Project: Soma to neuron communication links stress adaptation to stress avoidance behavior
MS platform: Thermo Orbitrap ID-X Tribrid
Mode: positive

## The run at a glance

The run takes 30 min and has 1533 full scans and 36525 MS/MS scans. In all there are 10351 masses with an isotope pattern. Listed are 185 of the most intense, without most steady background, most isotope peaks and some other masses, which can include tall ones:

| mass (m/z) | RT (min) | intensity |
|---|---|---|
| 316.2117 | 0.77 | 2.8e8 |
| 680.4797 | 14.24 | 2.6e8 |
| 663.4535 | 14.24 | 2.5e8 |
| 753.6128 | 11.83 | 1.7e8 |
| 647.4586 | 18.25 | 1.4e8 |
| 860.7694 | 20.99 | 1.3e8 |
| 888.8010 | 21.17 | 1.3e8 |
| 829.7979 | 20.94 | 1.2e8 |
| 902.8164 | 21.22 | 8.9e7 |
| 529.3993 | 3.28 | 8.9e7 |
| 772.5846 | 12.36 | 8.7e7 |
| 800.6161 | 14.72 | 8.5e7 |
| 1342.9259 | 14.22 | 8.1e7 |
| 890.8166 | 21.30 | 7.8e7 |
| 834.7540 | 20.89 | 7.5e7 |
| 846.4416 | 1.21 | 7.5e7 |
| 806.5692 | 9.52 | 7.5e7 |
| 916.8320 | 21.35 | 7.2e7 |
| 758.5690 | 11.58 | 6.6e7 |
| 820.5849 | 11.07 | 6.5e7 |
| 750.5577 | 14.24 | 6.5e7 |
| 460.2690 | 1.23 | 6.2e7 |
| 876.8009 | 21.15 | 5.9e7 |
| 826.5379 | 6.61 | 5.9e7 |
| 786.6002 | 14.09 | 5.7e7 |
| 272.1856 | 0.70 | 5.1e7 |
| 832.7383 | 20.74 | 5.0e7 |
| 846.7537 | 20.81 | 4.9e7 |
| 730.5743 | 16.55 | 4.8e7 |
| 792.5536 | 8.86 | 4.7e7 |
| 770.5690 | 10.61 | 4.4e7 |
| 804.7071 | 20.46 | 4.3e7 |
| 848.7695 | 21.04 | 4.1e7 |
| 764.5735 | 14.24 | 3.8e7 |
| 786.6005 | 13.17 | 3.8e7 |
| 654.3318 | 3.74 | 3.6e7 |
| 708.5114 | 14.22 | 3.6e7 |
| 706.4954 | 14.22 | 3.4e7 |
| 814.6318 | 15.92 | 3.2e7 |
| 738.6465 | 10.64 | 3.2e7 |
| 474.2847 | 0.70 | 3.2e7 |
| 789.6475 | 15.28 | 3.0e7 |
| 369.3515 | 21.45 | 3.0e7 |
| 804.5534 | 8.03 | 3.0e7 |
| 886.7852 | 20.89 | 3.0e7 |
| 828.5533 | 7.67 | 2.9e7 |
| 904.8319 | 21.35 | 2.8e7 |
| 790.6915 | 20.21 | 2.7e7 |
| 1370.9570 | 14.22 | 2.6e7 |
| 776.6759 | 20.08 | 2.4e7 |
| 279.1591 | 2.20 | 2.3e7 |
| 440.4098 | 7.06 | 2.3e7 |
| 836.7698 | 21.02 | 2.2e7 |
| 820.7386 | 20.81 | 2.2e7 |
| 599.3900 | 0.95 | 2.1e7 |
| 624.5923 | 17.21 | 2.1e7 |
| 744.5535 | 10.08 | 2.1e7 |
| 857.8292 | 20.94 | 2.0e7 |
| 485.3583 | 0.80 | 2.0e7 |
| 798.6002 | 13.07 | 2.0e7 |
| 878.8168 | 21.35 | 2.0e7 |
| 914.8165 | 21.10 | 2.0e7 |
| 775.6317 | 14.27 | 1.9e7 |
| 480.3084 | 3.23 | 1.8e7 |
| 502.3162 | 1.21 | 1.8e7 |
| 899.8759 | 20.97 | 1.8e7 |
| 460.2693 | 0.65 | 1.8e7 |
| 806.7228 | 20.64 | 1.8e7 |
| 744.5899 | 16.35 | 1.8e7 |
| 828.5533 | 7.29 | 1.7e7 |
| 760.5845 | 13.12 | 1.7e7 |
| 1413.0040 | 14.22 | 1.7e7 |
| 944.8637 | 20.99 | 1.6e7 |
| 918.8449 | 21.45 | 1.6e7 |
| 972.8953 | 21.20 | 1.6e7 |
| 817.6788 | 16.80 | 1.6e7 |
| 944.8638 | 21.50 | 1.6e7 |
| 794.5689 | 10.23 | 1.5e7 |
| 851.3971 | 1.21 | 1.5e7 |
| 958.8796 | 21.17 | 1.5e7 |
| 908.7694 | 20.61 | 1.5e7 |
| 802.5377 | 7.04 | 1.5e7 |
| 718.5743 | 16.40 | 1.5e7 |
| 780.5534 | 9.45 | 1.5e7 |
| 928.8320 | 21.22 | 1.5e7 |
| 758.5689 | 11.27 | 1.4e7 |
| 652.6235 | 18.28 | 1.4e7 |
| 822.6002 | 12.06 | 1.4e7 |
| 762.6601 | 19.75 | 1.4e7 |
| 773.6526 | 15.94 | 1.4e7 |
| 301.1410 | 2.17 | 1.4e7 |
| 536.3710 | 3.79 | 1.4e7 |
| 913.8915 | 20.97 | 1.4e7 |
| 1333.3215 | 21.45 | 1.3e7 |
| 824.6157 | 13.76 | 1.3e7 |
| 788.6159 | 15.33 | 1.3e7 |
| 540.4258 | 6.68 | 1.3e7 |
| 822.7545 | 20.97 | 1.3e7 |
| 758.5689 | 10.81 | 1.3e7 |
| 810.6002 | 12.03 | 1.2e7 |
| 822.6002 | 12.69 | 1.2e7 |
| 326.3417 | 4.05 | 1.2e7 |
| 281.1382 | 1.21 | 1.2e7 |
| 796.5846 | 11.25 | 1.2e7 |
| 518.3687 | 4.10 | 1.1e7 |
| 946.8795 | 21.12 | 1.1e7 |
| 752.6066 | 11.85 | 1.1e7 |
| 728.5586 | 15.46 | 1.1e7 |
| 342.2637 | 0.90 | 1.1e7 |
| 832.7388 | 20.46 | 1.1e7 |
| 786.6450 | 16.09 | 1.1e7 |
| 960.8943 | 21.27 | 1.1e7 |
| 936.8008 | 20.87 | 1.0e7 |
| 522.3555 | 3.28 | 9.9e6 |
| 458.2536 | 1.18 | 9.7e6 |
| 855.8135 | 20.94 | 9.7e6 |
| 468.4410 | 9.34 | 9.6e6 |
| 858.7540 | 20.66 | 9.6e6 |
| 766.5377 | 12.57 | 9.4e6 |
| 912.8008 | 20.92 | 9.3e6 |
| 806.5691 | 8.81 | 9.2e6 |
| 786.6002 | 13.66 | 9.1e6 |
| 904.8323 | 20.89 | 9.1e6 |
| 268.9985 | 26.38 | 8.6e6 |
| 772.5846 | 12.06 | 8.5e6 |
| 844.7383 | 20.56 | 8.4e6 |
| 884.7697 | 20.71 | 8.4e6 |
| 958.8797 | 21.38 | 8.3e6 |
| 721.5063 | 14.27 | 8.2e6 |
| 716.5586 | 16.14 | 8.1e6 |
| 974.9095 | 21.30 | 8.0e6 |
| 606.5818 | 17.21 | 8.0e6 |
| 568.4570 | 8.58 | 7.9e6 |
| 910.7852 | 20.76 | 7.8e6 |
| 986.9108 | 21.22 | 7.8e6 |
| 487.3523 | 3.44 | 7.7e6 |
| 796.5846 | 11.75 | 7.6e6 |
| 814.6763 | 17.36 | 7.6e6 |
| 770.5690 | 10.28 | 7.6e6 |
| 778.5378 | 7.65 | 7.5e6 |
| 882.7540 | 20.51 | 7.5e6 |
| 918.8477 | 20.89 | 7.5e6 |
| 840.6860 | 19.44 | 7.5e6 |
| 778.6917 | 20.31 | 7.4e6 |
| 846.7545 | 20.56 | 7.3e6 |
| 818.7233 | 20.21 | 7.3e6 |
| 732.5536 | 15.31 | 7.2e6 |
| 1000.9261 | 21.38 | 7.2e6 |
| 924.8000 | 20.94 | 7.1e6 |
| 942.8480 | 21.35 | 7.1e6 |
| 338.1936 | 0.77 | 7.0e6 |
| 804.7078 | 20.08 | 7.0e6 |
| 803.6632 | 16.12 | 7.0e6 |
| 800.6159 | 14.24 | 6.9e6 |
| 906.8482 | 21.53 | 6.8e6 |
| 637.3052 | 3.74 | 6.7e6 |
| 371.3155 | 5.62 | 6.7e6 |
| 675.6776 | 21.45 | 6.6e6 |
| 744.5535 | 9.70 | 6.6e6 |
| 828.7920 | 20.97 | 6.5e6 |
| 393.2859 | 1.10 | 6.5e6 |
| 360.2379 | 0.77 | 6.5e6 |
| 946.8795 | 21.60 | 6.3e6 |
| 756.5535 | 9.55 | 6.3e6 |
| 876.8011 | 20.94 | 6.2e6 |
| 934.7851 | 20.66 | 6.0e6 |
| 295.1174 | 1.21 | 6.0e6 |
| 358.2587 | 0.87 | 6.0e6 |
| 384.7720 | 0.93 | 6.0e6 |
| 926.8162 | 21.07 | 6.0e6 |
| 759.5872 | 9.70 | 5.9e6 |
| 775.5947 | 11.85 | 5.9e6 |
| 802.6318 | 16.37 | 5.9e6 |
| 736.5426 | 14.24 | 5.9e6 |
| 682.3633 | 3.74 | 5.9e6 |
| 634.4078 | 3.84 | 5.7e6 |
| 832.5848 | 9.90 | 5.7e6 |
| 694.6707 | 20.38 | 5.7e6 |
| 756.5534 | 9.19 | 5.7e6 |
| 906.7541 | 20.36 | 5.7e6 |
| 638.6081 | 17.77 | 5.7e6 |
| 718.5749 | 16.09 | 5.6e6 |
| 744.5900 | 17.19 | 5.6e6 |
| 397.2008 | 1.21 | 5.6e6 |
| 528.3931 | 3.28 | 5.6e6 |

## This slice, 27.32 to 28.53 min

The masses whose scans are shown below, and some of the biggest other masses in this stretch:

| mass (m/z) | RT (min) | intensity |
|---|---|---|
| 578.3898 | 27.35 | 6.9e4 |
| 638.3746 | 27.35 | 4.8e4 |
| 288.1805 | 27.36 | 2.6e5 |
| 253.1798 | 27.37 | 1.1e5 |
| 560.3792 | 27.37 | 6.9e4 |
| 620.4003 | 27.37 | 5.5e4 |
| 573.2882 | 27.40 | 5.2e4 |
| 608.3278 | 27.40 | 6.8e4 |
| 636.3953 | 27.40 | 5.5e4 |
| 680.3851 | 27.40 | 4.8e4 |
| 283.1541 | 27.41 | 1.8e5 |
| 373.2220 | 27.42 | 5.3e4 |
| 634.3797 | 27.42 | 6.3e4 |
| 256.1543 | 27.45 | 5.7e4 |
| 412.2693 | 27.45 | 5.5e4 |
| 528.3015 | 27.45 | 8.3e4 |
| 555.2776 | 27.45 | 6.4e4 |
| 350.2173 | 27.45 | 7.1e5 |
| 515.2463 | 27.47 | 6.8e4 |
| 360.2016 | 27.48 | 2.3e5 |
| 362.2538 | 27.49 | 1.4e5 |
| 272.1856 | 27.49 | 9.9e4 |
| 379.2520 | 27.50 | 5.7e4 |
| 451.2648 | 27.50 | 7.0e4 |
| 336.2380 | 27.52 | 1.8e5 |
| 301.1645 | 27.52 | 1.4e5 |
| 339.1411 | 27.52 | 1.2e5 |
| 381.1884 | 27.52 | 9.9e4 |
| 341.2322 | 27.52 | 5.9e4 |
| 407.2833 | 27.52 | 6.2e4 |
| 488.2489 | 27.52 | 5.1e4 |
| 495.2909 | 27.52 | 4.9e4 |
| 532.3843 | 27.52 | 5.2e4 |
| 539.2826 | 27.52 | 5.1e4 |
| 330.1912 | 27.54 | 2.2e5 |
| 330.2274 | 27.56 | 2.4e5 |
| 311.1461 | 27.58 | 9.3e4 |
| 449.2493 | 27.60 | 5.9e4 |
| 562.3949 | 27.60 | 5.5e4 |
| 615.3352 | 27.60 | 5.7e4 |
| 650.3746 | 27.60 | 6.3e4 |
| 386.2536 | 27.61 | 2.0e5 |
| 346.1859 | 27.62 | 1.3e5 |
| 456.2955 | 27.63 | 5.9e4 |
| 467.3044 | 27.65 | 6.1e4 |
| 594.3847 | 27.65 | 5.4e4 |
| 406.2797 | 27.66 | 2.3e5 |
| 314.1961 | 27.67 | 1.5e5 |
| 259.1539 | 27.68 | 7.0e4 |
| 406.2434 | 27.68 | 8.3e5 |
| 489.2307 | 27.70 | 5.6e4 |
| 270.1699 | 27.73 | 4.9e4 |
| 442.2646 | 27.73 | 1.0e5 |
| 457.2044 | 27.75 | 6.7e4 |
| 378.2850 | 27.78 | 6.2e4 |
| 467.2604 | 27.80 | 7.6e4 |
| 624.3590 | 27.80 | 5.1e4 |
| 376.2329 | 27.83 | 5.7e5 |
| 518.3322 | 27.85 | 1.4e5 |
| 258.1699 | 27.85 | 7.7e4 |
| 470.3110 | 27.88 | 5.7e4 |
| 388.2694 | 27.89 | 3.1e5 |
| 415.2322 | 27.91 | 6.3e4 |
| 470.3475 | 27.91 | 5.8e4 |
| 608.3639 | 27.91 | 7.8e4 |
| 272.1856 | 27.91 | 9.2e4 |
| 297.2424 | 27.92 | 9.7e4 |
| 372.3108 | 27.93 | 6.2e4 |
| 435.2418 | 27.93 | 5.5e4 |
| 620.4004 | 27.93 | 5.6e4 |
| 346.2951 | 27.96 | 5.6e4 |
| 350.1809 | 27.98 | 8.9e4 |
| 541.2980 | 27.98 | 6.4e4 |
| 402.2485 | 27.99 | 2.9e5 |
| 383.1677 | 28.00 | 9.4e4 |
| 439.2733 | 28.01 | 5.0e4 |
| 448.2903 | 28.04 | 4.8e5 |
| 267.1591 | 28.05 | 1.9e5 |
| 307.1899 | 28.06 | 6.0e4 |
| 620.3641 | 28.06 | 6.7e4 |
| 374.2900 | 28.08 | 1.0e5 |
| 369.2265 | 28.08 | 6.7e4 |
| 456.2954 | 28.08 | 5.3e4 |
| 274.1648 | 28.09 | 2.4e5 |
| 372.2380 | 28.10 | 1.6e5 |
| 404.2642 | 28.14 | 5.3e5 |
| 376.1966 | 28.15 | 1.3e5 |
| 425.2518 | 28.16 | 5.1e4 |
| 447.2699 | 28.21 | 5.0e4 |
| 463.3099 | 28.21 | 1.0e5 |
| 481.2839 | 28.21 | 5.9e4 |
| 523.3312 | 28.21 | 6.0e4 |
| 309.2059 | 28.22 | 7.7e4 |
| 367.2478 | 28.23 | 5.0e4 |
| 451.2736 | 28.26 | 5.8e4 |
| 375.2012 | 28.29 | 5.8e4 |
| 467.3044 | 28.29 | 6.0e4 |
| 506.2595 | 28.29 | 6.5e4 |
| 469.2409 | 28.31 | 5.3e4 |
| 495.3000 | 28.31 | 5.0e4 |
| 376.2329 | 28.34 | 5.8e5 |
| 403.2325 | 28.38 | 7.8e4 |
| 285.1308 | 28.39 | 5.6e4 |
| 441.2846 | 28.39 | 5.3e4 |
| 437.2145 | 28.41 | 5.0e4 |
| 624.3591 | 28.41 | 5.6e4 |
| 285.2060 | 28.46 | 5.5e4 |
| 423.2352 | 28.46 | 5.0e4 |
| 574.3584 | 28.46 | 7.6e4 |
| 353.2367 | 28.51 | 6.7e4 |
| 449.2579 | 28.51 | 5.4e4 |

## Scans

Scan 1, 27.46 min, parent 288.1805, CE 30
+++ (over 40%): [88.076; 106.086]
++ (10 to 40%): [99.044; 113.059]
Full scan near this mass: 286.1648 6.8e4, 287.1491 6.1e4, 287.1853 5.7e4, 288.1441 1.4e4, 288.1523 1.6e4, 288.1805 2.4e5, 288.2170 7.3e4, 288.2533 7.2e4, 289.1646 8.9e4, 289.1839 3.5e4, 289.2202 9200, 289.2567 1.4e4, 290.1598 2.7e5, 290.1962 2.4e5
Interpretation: Composition C14H26NO5+; not identified further. (p = 0.97).
Peak assignments:
m/z 88.076 C4H10NO+
m/z 99.044 C5H7O2+ (C9H19NO3 lost)
m/z 106.086 C4H12NO2+ (C10H14O3 lost)
m/z 113.059 C6H9O2+ (C8H17NO3 lost)

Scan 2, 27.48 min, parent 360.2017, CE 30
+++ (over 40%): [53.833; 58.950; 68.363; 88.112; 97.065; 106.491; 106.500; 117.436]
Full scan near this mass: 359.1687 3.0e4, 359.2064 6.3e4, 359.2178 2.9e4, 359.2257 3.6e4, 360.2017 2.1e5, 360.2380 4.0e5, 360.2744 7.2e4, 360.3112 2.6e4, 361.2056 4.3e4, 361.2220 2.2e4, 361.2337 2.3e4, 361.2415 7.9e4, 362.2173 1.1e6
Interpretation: Best ion formula, uncertain: C17H30NO7+. A better scan would help confirm this. Some main peaks are unassigned, so the spectrum may be mixed. The spectrum may be mixed.

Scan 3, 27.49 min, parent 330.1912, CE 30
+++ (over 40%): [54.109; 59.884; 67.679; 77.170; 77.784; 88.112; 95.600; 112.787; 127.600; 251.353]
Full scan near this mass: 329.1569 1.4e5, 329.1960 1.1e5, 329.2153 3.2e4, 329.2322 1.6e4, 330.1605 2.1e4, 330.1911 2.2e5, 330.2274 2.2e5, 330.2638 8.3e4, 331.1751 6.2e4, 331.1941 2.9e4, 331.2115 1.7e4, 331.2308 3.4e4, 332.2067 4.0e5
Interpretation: Best ion formula, uncertain: C16H28NO6+. A better scan would help confirm this. Some main peaks are unassigned, so the spectrum may be mixed. The spectrum may be mixed.

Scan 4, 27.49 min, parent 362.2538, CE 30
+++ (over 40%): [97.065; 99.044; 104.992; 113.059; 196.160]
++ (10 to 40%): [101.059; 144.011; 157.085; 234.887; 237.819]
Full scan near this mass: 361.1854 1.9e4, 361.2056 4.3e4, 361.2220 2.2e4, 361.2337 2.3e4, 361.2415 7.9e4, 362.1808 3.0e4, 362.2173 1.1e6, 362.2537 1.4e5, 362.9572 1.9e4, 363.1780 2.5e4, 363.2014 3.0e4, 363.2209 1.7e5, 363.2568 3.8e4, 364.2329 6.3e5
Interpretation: Best ion formula, uncertain: C18H36NO6+. (p = 0.80) The spectrum may be mixed.
Peak assignments:
m/z 97.065 C6H9O+
m/z 99.044 C5H7O2+
m/z 101.059 C5H9O2+
m/z 113.059 C6H9O2+
m/z 157.085 C8H13O3+

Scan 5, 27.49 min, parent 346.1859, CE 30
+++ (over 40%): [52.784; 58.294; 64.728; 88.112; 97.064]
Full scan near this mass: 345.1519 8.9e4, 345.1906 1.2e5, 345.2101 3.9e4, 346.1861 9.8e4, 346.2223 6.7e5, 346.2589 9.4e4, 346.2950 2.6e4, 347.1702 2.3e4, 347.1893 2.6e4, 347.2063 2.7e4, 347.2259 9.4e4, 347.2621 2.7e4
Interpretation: Best ion formula, uncertain: C16H28NO7+. A better scan would help confirm this. Some main peaks are unassigned, so the spectrum may be mixed. The spectrum may be mixed.

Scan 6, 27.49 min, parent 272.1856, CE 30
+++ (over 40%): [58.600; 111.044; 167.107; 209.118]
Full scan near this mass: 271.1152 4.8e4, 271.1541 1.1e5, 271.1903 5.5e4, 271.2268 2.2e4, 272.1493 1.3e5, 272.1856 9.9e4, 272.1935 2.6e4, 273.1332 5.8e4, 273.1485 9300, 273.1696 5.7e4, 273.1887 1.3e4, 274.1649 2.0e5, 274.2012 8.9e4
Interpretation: Composition C14H26NO4+; not identified further. A better scan would help confirm this. The spectrum may be mixed.

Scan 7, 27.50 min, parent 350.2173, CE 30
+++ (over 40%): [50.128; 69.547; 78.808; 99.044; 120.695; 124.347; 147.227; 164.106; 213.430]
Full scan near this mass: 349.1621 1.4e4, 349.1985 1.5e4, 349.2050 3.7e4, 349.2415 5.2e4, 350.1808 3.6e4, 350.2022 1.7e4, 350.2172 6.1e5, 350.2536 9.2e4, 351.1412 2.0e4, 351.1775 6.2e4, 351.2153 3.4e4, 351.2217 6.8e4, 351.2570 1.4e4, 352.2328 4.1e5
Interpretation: Composition C16H32NO7+; not identified further. A better scan would help confirm this. Some main peaks are unassigned, so the spectrum may be mixed.

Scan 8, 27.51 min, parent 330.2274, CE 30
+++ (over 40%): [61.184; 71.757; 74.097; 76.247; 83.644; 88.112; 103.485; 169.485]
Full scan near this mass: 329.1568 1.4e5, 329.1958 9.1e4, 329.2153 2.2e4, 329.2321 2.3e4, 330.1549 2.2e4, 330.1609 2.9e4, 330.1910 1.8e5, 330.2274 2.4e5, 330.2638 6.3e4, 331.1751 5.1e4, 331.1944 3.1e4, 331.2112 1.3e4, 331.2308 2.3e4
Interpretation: Composition C17H32NO5+; not identified further. A better scan would help confirm this. Some main peaks are unassigned, so the spectrum may be mixed. The spectrum may be mixed.

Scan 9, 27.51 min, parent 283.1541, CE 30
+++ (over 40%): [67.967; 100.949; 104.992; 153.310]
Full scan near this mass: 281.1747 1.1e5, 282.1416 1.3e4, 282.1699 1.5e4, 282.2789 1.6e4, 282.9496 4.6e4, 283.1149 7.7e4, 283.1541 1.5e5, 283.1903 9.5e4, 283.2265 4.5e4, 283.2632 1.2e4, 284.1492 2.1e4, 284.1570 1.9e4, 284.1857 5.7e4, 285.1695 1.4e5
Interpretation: Best ion formula, uncertain: C15H23O5+. Another ion of the same compound would help confirm this. Some main peaks are unassigned, so the spectrum may be mixed. The spectrum may be mixed.

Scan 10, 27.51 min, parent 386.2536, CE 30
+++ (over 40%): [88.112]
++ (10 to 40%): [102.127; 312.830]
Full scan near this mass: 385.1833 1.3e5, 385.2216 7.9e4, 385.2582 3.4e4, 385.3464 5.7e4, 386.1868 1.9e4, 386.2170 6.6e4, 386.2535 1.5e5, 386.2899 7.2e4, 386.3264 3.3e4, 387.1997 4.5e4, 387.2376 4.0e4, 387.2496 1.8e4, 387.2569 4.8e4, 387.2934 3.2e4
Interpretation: Best ion formula, uncertain: C20H36NO6+. A better scan would help confirm this. (p = 0.77) The spectrum may be mixed.
Peak assignments:
m/z 88.112 C5H14N+
m/z 102.127 C6H16N+

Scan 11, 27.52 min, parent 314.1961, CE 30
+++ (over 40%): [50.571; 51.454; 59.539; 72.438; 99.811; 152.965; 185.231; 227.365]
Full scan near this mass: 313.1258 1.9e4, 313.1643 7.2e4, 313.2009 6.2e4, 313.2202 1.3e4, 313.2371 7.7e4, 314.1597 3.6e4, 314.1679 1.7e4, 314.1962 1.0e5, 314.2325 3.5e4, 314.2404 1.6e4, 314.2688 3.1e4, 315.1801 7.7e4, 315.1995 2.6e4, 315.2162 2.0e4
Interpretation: Best ion formula, uncertain: C16H28NO5+. A better scan would help confirm this. Some main peaks are unassigned, so the spectrum may be mixed. The spectrum may be mixed.

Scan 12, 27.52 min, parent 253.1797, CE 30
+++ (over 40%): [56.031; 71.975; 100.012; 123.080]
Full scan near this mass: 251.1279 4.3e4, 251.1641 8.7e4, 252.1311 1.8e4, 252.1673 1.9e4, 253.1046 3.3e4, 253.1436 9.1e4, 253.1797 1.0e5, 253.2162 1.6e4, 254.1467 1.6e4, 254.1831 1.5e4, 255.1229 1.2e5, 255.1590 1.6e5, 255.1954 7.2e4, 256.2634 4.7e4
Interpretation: Best ion formula, uncertain: C15H25O3+. Some main peaks are unassigned, so the spectrum may be mixed. The spectrum may be mixed.

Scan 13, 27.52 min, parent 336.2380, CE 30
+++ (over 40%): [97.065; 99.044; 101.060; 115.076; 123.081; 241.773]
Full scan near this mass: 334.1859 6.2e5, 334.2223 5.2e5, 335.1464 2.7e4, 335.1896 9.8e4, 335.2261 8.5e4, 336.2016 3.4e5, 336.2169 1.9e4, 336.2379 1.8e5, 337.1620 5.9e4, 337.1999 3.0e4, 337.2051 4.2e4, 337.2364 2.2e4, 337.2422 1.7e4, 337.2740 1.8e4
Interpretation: Best ion formula, uncertain: C16H34NO6+. (p = 0.77) The spectrum may be mixed.
Peak assignments:
m/z 97.065 C6H9O+
m/z 99.044 C5H7O2+
m/z 101.060 C5H9O2+
m/z 115.076 C6H11O2+
m/z 123.081 C8H11O+

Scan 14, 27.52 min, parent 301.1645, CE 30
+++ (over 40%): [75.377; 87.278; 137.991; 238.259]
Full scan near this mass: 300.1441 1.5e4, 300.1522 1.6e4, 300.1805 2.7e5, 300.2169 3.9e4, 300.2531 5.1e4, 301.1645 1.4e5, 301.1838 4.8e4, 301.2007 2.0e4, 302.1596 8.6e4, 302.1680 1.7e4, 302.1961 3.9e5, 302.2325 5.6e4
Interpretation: Best ion formula, uncertain: C15H25O6+. A better scan would help confirm this. Some main peaks are unassigned, so the spectrum may be mixed.

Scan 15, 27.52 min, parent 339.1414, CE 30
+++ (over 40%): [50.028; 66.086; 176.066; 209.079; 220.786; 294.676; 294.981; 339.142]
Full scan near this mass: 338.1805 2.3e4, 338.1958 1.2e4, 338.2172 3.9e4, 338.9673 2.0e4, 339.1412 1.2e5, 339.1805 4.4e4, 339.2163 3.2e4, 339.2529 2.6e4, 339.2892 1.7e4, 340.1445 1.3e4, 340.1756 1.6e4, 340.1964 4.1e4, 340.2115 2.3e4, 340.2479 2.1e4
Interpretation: Composition C15H24NaO7+; not identified further. Another ion of the same compound would help confirm this. Some main peaks are unassigned, so the spectrum may be mixed. The spectrum may be mixed.

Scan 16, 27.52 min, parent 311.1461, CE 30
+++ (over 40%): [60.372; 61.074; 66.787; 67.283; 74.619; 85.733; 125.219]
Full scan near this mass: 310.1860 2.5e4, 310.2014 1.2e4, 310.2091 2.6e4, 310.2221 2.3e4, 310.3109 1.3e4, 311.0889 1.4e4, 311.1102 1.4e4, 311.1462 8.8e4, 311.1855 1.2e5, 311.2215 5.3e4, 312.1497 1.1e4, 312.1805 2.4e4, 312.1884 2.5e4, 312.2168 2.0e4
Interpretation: Best ion formula, uncertain: C14H24NaO6+. Another ion of the same compound would help confirm this. Some main peaks are unassigned, so the spectrum may be mixed. The spectrum may be mixed.

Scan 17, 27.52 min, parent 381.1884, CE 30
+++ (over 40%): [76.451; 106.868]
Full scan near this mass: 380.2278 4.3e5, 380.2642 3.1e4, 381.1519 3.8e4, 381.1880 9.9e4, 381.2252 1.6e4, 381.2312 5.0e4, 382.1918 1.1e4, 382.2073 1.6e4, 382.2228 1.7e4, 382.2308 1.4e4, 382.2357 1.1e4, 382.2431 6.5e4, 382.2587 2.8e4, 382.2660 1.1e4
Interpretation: Best ion formula, uncertain: C18H30NaO7+. Another ion of the same compound would help confirm this. Some main peaks are unassigned, so the spectrum may be mixed. The spectrum may be mixed.

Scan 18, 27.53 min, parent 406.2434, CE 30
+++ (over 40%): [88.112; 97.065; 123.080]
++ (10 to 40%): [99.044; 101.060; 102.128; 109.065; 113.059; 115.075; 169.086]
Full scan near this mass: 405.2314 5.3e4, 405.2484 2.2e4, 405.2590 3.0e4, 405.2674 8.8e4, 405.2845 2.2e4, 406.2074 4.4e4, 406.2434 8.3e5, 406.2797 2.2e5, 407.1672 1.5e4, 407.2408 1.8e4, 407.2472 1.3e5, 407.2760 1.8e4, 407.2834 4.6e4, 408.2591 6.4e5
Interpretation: Best ion formula, uncertain: C19H36NO8+. (p = 0.76).
Peak assignments:
m/z 97.065 C6H9O+
m/z 99.044 C5H7O2+
m/z 101.060 C5H9O2+
m/z 109.065 C7H9O+
m/z 113.059 C6H9O2+
m/z 115.075 C6H11O2+
m/z 123.080 C8H11O+
m/z 169.086 C9H13O3+

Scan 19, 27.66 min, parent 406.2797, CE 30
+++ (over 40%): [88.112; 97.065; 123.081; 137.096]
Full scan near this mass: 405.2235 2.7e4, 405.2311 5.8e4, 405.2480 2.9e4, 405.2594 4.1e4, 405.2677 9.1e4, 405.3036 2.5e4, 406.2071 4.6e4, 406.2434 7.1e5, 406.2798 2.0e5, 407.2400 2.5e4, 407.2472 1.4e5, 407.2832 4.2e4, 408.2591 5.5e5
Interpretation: Composition C20H40NO7+; not identified further. (p = 0.90).
Peak assignments:
m/z 88.112 C5H14N+
m/z 97.065 C6H9O+
m/z 123.081 C8H11O+
m/z 137.096 C9H13O+

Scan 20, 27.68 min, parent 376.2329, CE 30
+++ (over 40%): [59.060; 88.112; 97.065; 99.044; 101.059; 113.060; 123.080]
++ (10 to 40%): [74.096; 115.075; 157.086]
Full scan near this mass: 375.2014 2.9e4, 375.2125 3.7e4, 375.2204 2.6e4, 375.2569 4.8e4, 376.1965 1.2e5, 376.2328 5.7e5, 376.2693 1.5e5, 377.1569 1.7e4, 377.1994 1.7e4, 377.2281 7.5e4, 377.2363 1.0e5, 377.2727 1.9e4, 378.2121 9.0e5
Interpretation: Best ion formula, uncertain: C18H34NO7+. (p = 0.65).
Peak assignments:
m/z 97.065 C6H9O+
m/z 99.044 C5H7O2+
m/z 101.059 C5H9O2+
m/z 113.060 C6H9O2+
m/z 115.075 C6H11O2+
m/z 123.080 C8H11O+
m/z 157.086 C8H13O3+

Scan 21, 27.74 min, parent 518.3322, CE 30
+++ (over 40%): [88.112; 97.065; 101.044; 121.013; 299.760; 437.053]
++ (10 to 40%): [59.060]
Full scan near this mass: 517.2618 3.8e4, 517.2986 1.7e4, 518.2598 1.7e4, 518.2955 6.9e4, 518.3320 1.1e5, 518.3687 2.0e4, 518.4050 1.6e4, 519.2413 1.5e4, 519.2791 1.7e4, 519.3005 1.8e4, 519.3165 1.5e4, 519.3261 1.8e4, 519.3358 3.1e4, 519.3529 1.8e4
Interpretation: Best ion formula, uncertain: C26H48NO9+. (p = 0.58) The spectrum may be mixed.
Peak assignments:
m/z 88.112 C5H14N+
m/z 97.065 C6H9O+
m/z 121.013 C3H5O5+

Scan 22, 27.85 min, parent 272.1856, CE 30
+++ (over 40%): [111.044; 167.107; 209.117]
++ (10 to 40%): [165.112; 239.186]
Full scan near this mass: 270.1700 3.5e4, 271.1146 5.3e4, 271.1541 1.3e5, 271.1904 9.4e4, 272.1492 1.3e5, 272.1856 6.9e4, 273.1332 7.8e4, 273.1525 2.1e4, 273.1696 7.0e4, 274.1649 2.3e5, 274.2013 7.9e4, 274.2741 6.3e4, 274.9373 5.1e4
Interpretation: Composition C14H26NO4+; not identified further. (p = 0.93).
Peak assignments:
m/z 111.044 C6H7O2+ (C8H19NO2 lost)
m/z 165.112 C7H17O4+ (C7H9N lost)
m/z 167.107 C10H15O2+ (C4H11NO2 lost)
m/z 209.117 C12H17O3+

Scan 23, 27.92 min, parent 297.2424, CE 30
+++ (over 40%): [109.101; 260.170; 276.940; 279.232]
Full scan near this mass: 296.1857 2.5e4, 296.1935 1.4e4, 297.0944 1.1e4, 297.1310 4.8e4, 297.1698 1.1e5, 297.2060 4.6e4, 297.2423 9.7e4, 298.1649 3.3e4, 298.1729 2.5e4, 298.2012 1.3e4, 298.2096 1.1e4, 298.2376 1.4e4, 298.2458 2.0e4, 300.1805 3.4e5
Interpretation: Composition C18H33O3+; not identified further. (p = 0.90).
Peak assignments:
m/z 109.101 C8H13+ (C10H20O3 lost)
m/z 279.232 C18H31O2+ (H2O lost)

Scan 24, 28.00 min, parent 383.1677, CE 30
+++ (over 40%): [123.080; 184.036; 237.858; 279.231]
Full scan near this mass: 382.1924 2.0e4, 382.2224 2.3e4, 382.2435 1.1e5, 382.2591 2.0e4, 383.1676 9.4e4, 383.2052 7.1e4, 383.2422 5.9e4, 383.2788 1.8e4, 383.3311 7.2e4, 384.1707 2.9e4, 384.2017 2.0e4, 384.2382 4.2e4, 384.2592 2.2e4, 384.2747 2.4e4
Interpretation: Composition C17H28NaO8+; not identified further. Another ion of the same compound would help confirm this. (p = 0.91).
Peak assignments:
m/z 123.080 C8H11O+
m/z 184.036 C8H8O5+•

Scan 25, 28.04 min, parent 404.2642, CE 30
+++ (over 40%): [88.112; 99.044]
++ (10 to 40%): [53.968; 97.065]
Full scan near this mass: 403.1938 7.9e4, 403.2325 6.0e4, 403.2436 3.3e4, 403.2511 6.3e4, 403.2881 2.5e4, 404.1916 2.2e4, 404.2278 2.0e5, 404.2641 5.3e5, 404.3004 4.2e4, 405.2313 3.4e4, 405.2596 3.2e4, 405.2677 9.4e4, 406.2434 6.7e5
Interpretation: Best ion formula, uncertain: C20H38NO7+. (p = 0.86).
Peak assignments:
m/z 88.112 C5H14N+
m/z 97.065 C6H9O+
m/z 99.044 C5H7O2+

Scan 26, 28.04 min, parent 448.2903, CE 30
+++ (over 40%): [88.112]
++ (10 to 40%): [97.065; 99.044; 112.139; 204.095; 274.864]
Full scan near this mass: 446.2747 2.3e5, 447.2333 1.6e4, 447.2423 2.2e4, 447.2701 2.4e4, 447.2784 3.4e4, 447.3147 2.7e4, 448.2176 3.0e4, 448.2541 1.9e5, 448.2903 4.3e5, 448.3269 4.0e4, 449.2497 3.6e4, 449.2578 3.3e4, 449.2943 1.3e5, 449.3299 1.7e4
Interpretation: Best ion formula, uncertain: C22H42NO8+. (p = 0.51).
Peak assignments:
m/z 88.112 C5H14N+
m/z 97.065 C6H9O+
m/z 99.044 C5H7O2+

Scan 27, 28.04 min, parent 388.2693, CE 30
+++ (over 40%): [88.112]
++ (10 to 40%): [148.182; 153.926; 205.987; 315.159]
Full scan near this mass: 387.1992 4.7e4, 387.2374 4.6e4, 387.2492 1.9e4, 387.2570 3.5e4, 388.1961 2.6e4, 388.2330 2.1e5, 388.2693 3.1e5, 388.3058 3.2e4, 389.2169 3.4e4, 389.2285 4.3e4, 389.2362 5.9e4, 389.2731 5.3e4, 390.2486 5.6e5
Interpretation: Best ion formula, uncertain: C20H38NO6+. A better scan would help confirm this. (p = 0.87).
Peak assignments:
m/z 88.112 C5H14N+

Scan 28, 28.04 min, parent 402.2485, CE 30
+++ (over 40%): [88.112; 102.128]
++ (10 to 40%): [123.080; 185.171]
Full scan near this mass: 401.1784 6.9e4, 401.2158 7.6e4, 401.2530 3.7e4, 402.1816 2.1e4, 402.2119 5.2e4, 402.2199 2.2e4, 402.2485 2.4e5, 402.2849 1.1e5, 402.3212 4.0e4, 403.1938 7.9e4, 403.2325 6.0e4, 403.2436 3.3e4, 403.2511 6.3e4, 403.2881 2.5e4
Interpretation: Best ion formula, uncertain: C20H36NO7+. A better scan would help confirm this. (p = 0.74) The spectrum may be mixed.
Peak assignments:
m/z 88.112 C5H14N+
m/z 102.128 C6H16N+
m/z 123.080 C8H11O+

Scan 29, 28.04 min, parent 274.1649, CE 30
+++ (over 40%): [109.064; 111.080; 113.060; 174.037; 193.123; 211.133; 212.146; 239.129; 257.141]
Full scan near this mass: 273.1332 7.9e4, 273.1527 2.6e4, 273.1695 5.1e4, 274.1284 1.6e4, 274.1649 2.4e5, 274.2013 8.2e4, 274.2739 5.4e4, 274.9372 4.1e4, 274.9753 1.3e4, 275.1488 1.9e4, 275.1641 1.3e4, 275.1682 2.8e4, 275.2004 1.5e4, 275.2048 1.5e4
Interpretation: C13H24NO5+; most likely C13H20O5 as [M+NH4]+. No structure assigned. (p = 0.93).
Peak assignments:
m/z 109.064 C7H9O+ (C6H15NO4 lost)
m/z 111.080 C7H11O+ (C6H13NO4 lost)
m/z 113.060 C6H9O2+ (C7H15NO3 lost)
m/z 193.123 C12H17O2+
m/z 211.133 C12H19O3+ (CH5NO2 lost)

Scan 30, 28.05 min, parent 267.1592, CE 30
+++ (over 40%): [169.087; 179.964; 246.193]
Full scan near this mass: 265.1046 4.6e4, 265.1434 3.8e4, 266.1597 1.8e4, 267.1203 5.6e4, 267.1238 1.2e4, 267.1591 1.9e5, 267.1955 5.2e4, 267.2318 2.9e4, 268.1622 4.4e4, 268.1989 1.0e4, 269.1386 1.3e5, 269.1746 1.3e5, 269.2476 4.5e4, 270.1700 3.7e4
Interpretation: Composition C15H23O4+; not identified further. A better scan would help confirm this. Some main peaks are unassigned, so the spectrum may be mixed.

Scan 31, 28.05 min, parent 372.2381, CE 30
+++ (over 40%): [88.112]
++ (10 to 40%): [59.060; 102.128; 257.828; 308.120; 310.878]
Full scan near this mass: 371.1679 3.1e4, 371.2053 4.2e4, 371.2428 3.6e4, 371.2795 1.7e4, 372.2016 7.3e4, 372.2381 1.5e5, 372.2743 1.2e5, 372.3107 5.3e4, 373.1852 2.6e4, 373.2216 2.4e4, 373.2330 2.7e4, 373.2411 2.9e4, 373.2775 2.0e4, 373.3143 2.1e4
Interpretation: Best ion formula, uncertain: C19H34NO6+. A better scan would help confirm this. (p = 0.88) The spectrum may be mixed.
Peak assignments:
m/z 88.112 C5H14N+
m/z 102.128 C6H16N+

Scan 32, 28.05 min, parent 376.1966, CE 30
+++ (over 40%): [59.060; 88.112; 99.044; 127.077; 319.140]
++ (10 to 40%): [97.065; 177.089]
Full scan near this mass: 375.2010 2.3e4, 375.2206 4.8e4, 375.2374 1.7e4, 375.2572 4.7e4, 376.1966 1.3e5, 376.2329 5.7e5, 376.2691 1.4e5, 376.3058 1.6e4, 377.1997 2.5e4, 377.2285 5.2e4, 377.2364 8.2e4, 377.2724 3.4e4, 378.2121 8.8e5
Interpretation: Best ion formula, uncertain: C17H30NO8+. A better scan would help confirm this. (p = 0.84) The spectrum may be mixed.
Peak assignments:
m/z 97.065 C6H9O+
m/z 99.044 C5H7O2+

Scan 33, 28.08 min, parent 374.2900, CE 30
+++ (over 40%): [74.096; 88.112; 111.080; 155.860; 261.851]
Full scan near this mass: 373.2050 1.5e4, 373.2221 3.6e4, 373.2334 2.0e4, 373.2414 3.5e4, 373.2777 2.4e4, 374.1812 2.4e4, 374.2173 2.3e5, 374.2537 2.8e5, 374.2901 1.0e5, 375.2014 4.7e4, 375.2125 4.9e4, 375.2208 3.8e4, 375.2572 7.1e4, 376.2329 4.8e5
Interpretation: Composition C20H40NO5+; not identified further. (p = 0.90).
Peak assignments:
m/z 74.096 C4H12N+
m/z 88.112 C5H14N+
m/z 111.080 C7H11O+

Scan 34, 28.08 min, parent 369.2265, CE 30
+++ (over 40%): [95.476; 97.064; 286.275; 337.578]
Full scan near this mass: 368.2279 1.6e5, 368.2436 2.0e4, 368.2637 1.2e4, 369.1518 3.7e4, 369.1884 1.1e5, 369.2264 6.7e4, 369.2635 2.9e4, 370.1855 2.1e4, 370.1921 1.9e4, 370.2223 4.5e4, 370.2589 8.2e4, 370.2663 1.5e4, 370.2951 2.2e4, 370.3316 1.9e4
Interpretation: Best ion formula, uncertain: C20H33O6+. Another ion of the same compound would help confirm this. Some main peaks are unassigned, so the spectrum may be mixed. The spectrum may be mixed.

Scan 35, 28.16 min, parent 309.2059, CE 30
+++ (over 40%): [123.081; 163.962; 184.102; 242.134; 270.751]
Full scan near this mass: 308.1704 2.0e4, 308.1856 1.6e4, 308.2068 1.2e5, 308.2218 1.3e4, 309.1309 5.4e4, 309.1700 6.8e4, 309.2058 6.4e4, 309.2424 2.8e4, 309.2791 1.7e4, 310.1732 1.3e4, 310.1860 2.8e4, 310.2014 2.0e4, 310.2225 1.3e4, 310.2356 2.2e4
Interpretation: Best ion formula, uncertain: C18H29O4+. Some main peaks are unassigned, so the spectrum may be mixed. The spectrum may be mixed.

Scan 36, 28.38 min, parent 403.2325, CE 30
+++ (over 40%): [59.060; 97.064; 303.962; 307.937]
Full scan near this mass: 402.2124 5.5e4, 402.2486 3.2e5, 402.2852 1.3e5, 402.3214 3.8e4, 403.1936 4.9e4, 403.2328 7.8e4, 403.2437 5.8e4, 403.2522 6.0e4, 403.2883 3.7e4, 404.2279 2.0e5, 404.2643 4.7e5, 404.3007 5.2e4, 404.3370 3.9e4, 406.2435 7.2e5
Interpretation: Best ion formula, uncertain: C20H35O8+. Another ion of the same compound would help confirm this. Some main peaks are unassigned, so the spectrum may be mixed. The spectrum may be mixed.

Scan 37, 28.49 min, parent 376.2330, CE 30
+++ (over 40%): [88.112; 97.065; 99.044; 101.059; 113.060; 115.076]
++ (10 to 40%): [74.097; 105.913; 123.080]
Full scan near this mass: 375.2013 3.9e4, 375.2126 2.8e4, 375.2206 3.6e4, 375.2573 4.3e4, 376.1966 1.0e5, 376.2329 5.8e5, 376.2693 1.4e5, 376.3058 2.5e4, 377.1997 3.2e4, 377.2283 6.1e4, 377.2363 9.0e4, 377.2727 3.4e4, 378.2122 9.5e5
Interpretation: Best ion formula, uncertain: C18H34NO7+. (p = 0.67).
Peak assignments:
m/z 74.097 C4H12N+
m/z 88.112 C5H14N+
m/z 97.065 C6H9O+
m/z 99.044 C5H7O2+
m/z 101.059 C5H9O2+
m/z 113.060 C6H9O2+
m/z 115.076 C6H11O2+
m/z 123.080 C8H11O+

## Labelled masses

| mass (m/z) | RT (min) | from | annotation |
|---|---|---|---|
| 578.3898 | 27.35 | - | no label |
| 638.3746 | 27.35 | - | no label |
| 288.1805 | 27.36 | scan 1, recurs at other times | C14H26NO5+ (perhaps background, or a peak's tail) |
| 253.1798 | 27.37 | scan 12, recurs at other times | tentatively C15H25O3+ (the spectrum may be mixed) (perhaps background, or a peak's tail) |
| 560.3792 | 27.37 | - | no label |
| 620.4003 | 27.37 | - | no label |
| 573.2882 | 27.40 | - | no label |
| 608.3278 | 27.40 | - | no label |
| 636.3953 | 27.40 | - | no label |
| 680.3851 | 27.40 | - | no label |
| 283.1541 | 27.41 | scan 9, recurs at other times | tentatively C15H23O5+ (the spectrum may be mixed) (perhaps background, or a peak's tail) |
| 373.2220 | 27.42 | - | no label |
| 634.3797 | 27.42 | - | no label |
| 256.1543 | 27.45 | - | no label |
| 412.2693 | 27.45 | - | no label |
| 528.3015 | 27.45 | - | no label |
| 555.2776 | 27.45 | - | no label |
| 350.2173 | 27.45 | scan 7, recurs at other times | probably C16H32NO7+ (the spectrum may be mixed) (perhaps background, or a peak's tail) |
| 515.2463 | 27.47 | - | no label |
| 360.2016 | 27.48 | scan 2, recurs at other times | tentatively C17H30NO7+ (the spectrum may be mixed) (perhaps background, or a peak's tail) |
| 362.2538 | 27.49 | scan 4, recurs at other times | tentatively C18H36NO6+ (the spectrum may be mixed) (perhaps background, or a peak's tail) |
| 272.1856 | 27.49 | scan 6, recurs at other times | probably C14H26NO4+ (the spectrum may be mixed) (perhaps background, or a peak's tail) |
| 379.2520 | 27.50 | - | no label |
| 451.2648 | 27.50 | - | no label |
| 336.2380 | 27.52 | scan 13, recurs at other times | tentatively C16H34NO6+ (the spectrum may be mixed) (perhaps background, or a peak's tail) |
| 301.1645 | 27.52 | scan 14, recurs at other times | tentatively C15H25O6+ (the spectrum may be mixed) (perhaps background, or a peak's tail) |
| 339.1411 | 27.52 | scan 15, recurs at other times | probably C15H24NaO7+ (the spectrum may be mixed) (perhaps background, or a peak's tail) |
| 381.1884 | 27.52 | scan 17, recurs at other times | tentatively C18H30NaO7+ (the spectrum may be mixed) (perhaps background, or a peak's tail) |
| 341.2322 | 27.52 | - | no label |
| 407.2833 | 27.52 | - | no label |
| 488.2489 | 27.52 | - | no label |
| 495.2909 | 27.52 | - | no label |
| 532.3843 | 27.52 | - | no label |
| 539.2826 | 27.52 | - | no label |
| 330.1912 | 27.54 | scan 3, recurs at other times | tentatively C16H28NO6+ (the spectrum may be mixed) (perhaps background, or a peak's tail) |
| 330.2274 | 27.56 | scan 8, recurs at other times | probably C17H32NO5+ (the spectrum may be mixed) (perhaps background, or a peak's tail) |
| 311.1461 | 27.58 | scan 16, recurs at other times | tentatively C14H24NaO6+ (the spectrum may be mixed) (perhaps background, or a peak's tail) |
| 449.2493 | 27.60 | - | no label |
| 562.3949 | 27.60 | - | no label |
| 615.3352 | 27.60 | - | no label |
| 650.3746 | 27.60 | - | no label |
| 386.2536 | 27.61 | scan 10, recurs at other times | tentatively C20H36NO6+ (the spectrum may be mixed) (perhaps background, or a peak's tail) |
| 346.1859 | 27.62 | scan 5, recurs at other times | tentatively C16H28NO7+ (the spectrum may be mixed) (perhaps background, or a peak's tail) |
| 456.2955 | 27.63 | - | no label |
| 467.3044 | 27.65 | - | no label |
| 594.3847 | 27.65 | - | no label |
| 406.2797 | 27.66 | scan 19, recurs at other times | C20H40NO7+ (perhaps background, or a peak's tail) |
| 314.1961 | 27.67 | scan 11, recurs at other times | tentatively C16H28NO5+ (the spectrum may be mixed) (perhaps background, or a peak's tail) |
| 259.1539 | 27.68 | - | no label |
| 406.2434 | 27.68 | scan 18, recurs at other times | tentatively C19H36NO8+ (perhaps background, or a peak's tail) |
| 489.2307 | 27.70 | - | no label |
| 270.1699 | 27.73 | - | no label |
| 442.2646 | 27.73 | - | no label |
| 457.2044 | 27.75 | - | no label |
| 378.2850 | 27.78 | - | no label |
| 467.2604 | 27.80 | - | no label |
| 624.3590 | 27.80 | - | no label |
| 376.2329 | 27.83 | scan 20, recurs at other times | tentatively C18H34NO7+ (perhaps background, or a peak's tail) |
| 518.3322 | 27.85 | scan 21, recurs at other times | tentatively C26H48NO9+ (the spectrum may be mixed) (perhaps background, or a peak's tail) |
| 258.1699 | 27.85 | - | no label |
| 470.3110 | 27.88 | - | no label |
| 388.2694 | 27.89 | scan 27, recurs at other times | tentatively C20H38NO6+ (perhaps background, or a peak's tail) |
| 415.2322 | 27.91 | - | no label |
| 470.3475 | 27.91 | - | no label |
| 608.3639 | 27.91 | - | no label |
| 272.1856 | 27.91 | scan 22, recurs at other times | C14H26NO4+ (perhaps background, or a peak's tail) |
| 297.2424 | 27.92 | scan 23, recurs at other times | C18H33O3+ (perhaps background, or a peak's tail) |
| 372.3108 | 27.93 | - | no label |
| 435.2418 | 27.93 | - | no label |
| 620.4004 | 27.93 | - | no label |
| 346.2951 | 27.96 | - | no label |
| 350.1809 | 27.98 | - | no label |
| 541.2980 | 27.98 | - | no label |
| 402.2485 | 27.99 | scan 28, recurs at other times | tentatively C20H36NO7+ (the spectrum may be mixed) (perhaps background, or a peak's tail) |
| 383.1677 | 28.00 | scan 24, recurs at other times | probably C17H28NaO8+ (perhaps background, or a peak's tail) |
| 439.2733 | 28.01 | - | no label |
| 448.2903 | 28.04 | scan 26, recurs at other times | tentatively C22H42NO8+ (perhaps background, or a peak's tail) |
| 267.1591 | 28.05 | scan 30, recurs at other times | probably C15H23O4+ (the spectrum may be mixed) (perhaps background, or a peak's tail) |
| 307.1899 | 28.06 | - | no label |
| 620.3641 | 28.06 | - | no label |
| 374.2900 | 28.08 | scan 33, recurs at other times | C20H40NO5+ (perhaps background, or a peak's tail) |
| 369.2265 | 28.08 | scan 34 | tentatively C20H33O6+ (the spectrum may be mixed) |
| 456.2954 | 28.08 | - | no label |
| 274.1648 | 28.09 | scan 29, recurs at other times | probably C13H20O5 [M+NH4]+ (perhaps background, or a peak's tail) |
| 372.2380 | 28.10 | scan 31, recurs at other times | tentatively C19H34NO6+ (the spectrum may be mixed) (perhaps background, or a peak's tail) |
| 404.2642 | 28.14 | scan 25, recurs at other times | tentatively C20H38NO7+ (perhaps background, or a peak's tail) |
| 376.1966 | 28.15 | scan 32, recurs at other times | tentatively C17H30NO8+ (the spectrum may be mixed) (perhaps background, or a peak's tail) |
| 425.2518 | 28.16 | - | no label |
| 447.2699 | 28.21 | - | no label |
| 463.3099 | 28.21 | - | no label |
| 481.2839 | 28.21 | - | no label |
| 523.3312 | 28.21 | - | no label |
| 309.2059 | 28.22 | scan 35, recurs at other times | tentatively C18H29O4+ (the spectrum may be mixed) (perhaps background, or a peak's tail) |
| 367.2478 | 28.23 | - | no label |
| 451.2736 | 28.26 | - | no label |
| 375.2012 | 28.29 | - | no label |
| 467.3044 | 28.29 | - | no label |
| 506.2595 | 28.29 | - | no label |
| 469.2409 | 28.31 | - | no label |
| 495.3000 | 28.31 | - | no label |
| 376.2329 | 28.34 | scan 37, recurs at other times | tentatively C18H34NO7+ (perhaps background, or a peak's tail) |
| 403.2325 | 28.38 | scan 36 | tentatively C20H35O8+ (the spectrum may be mixed) |
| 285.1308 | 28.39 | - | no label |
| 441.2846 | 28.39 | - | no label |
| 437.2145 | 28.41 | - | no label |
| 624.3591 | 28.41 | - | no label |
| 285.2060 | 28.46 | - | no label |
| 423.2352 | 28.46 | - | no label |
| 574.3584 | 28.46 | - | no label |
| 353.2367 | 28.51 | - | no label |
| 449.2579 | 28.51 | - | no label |